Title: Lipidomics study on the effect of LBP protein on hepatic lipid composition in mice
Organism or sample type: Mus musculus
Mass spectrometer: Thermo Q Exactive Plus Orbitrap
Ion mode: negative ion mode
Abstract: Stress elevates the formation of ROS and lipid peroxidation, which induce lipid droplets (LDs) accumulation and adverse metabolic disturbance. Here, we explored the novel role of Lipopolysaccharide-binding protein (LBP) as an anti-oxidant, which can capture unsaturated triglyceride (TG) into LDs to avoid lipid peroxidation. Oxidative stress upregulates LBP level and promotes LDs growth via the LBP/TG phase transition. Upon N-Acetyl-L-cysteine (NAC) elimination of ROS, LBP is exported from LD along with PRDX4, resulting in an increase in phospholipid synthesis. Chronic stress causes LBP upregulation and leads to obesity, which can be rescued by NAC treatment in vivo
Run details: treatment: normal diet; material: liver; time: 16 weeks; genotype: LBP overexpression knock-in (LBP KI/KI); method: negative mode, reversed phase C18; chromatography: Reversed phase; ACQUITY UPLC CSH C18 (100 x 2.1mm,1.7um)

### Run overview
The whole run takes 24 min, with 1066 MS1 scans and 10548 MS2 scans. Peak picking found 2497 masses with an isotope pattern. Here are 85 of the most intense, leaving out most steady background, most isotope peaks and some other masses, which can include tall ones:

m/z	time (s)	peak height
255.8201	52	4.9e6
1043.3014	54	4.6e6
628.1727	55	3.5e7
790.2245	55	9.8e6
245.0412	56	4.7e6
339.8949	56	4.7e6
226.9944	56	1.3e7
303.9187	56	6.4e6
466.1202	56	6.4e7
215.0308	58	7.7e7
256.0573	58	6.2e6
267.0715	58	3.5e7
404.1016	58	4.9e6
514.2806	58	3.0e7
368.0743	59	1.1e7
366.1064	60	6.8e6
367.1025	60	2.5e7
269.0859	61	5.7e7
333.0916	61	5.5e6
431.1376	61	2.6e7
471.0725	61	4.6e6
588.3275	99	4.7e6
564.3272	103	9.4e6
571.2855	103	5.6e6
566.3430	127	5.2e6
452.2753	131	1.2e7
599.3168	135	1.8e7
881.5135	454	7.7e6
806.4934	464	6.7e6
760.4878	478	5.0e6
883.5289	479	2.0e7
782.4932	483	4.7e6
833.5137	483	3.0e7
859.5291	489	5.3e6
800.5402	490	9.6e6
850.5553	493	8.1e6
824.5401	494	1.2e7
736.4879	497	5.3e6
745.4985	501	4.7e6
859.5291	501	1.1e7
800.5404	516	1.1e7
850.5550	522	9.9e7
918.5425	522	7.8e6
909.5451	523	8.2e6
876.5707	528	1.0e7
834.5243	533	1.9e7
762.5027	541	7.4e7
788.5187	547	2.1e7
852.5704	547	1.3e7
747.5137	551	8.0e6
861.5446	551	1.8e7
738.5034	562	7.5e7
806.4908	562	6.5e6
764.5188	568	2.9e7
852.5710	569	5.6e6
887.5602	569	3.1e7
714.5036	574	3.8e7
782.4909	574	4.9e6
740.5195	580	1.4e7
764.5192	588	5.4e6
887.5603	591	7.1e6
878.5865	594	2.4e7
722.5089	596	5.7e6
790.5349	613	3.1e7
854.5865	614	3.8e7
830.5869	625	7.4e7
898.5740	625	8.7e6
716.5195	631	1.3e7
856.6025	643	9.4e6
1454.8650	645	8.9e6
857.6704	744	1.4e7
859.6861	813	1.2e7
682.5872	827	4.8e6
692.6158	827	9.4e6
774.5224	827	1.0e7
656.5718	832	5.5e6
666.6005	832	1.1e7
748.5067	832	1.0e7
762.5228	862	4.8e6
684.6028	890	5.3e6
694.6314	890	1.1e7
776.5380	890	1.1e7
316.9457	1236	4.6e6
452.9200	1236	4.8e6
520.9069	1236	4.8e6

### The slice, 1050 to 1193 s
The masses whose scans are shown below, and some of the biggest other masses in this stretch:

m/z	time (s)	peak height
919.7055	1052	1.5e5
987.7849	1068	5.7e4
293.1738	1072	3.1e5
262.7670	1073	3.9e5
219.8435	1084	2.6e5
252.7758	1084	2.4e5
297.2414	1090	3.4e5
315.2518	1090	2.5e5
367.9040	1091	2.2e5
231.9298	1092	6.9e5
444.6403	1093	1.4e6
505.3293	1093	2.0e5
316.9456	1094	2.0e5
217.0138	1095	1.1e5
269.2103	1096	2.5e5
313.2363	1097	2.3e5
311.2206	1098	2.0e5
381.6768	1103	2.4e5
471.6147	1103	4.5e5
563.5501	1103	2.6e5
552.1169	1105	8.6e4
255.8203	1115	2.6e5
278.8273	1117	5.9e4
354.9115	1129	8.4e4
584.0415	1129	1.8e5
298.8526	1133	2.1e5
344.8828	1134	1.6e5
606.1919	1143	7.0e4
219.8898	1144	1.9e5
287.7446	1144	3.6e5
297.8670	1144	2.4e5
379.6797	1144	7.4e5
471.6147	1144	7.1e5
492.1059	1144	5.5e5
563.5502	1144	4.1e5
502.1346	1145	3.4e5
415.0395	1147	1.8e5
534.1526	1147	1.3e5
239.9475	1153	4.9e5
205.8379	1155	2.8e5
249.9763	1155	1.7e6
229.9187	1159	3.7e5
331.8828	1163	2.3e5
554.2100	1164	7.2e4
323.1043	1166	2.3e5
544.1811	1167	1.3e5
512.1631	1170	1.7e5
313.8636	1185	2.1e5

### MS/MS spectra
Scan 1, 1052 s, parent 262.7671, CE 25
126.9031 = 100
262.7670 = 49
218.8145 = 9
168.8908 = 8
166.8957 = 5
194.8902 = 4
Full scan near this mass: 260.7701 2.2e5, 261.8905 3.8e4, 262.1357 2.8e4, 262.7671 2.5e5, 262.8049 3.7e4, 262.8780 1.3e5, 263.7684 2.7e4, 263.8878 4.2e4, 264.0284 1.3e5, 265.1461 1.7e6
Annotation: Likely inorganic or metal-containing ion. Estimated probability 0.80.

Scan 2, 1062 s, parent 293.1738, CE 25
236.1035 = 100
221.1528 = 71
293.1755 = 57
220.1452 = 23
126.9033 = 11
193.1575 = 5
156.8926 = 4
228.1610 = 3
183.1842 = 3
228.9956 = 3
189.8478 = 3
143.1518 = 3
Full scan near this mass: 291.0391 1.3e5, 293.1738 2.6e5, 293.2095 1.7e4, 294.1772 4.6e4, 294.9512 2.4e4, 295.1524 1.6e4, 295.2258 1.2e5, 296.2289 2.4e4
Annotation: Candidate ion formulas, none certain: C17H25O4- 0.88. If C17H25O4-: fragments: 221.1528 C14H21O2-, 193.1575 C13H21O-. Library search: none.

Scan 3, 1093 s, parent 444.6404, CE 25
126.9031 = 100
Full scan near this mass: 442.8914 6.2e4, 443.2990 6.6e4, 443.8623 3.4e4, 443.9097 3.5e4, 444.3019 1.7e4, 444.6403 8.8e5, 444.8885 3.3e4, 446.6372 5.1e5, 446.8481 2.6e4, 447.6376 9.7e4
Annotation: Likely inorganic or metal-containing ion. Estimated probability 0.65.

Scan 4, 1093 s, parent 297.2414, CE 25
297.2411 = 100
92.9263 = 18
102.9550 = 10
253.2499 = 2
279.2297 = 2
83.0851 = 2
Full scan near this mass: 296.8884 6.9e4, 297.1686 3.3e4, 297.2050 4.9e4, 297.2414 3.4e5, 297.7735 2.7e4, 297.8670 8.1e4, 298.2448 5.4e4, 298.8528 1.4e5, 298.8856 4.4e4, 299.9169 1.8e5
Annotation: Tentative composition C18H33O3-.

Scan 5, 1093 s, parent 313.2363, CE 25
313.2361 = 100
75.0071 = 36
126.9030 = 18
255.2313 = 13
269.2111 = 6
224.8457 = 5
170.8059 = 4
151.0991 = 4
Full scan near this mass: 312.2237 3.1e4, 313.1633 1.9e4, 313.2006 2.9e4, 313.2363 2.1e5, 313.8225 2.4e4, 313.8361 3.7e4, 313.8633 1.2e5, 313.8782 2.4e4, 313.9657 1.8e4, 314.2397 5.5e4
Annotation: Tentative composition C18H33O4-. This scan alone may not settle the call.

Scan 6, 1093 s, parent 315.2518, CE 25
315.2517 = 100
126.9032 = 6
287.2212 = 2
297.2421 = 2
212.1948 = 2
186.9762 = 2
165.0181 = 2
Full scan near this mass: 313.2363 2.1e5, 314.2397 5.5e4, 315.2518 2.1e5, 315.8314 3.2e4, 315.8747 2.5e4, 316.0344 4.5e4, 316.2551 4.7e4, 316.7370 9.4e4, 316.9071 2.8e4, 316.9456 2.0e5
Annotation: Tentative composition C18H35O4-. This scan alone may not settle the call.

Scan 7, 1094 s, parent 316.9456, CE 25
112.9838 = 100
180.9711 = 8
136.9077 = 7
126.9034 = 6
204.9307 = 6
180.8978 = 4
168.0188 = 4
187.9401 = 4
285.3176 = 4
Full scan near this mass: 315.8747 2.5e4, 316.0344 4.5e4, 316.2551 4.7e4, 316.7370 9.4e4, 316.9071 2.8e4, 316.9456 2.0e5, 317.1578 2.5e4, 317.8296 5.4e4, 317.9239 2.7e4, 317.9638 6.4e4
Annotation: Likely inorganic or metal-containing ion. Estimated probability 0.80.

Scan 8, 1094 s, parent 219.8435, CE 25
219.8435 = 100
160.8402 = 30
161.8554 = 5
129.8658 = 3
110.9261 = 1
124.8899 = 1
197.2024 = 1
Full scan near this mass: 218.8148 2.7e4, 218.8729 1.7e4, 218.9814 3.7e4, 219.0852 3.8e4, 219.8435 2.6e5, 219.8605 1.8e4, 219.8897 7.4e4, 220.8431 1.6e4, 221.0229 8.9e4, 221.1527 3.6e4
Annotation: Likely inorganic or metal-containing ion. This scan alone may not settle the call. Estimated probability 0.78.

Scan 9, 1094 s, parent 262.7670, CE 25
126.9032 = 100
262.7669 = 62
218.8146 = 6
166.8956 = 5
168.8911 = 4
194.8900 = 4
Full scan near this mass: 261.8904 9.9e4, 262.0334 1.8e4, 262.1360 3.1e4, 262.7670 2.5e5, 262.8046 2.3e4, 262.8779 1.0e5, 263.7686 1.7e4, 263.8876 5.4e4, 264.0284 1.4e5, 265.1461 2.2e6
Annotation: Likely inorganic or metal-containing ion. Estimated probability 0.80.

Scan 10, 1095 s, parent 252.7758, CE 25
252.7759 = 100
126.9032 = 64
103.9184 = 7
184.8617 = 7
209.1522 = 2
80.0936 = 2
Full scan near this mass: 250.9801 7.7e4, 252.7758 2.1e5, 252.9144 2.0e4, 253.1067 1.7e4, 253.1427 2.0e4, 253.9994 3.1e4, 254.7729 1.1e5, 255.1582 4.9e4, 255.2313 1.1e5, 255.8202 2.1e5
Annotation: Likely inorganic or metal-containing ion. Estimated probability 0.80.

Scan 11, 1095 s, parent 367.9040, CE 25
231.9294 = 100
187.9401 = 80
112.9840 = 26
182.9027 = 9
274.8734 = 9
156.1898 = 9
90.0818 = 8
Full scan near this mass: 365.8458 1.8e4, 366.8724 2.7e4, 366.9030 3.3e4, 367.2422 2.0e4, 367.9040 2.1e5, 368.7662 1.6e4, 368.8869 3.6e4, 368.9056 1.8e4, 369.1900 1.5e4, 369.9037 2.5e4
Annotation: Likely inorganic or metal-containing ion. Estimated probability 0.80.

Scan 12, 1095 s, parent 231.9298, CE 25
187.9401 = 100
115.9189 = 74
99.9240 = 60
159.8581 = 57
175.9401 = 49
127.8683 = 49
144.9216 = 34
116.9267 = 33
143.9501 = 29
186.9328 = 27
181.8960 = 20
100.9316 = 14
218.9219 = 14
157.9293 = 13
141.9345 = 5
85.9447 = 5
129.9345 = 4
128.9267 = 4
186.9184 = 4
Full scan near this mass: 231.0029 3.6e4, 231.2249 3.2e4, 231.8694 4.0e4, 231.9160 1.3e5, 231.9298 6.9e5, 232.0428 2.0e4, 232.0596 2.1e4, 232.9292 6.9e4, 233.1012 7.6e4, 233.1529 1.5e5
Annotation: Likely inorganic or metal-containing ion. Estimated probability 0.80.

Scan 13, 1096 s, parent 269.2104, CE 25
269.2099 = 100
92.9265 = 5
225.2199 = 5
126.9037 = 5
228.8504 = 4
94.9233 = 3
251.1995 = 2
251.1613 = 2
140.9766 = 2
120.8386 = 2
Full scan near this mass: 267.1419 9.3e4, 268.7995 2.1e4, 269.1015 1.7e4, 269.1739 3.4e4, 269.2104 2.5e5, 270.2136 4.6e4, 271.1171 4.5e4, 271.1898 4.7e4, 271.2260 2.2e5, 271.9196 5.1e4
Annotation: Tentative composition C16H29O3-.

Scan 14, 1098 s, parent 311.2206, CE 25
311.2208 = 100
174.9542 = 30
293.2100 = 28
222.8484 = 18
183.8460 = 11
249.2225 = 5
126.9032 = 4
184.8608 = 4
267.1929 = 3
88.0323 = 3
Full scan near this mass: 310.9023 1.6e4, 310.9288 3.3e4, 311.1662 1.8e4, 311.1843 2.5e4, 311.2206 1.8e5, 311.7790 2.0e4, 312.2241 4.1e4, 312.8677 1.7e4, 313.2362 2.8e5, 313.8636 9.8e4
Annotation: Tentative composition C18H31O4-.

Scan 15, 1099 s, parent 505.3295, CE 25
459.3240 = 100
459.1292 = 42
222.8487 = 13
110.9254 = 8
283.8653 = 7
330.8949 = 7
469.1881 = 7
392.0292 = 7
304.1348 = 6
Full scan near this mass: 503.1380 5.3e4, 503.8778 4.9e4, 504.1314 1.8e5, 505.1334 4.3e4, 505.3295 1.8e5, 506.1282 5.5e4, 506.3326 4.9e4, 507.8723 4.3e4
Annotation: Tentative composition C33H45O4-. This scan alone may not settle the call. Estimated probability 0.86.
Peak assignments: 459.3240 C32H43O2-

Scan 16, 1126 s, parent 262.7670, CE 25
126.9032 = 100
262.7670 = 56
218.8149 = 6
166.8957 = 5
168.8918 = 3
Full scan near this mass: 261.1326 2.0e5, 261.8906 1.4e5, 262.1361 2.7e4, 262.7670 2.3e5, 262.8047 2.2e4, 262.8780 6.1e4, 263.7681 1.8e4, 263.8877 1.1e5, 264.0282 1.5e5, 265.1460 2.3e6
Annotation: Likely inorganic or metal-containing ion. Estimated probability 0.80.

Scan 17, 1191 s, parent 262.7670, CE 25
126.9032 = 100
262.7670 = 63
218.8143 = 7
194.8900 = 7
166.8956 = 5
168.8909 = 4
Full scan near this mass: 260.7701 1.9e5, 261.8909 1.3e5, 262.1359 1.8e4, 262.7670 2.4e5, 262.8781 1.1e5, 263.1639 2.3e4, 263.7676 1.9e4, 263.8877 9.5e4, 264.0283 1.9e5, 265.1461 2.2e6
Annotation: Likely inorganic or metal-containing ion. Estimated probability 0.80.

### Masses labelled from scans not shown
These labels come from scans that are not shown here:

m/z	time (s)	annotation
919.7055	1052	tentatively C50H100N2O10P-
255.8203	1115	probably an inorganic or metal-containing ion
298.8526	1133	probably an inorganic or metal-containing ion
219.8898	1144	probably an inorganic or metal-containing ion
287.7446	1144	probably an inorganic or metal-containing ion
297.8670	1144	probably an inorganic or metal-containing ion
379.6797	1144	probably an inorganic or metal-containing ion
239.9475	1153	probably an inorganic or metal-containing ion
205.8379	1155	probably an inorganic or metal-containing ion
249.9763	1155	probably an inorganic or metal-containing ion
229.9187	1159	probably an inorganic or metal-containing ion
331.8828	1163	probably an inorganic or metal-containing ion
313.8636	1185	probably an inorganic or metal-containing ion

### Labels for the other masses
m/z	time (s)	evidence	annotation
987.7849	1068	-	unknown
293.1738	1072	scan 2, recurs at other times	unknown (perhaps background, or a peak's tail)
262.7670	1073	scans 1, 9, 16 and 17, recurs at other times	probably an inorganic or metal-containing ion (perhaps background, or a peak's tail)
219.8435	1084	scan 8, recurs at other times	probably an inorganic or metal-containing ion (perhaps background, or a peak's tail)
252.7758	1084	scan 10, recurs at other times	probably an inorganic or metal-containing ion (perhaps background, or a peak's tail)
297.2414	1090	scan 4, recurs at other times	tentatively C18H33O3- (perhaps background, or a peak's tail)
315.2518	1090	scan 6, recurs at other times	tentatively C18H35O4- (perhaps background, or a peak's tail)
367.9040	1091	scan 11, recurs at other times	probably an inorganic or metal-containing ion (perhaps background, or a peak's tail)
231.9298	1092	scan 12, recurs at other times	probably an inorganic or metal-containing ion (perhaps background, or a peak's tail)
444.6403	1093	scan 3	probably an inorganic or metal-containing ion
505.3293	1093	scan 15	tentatively C33H45O4-
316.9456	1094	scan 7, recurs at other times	probably an inorganic or metal-containing ion (perhaps background, or a peak's tail)
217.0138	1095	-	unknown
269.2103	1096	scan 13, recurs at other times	tentatively C16H29O3- (perhaps background, or a peak's tail)
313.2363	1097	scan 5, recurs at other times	tentatively C18H33O4- (perhaps background, or a peak's tail)
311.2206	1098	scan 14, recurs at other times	tentatively C18H31O4- (perhaps background, or a peak's tail)
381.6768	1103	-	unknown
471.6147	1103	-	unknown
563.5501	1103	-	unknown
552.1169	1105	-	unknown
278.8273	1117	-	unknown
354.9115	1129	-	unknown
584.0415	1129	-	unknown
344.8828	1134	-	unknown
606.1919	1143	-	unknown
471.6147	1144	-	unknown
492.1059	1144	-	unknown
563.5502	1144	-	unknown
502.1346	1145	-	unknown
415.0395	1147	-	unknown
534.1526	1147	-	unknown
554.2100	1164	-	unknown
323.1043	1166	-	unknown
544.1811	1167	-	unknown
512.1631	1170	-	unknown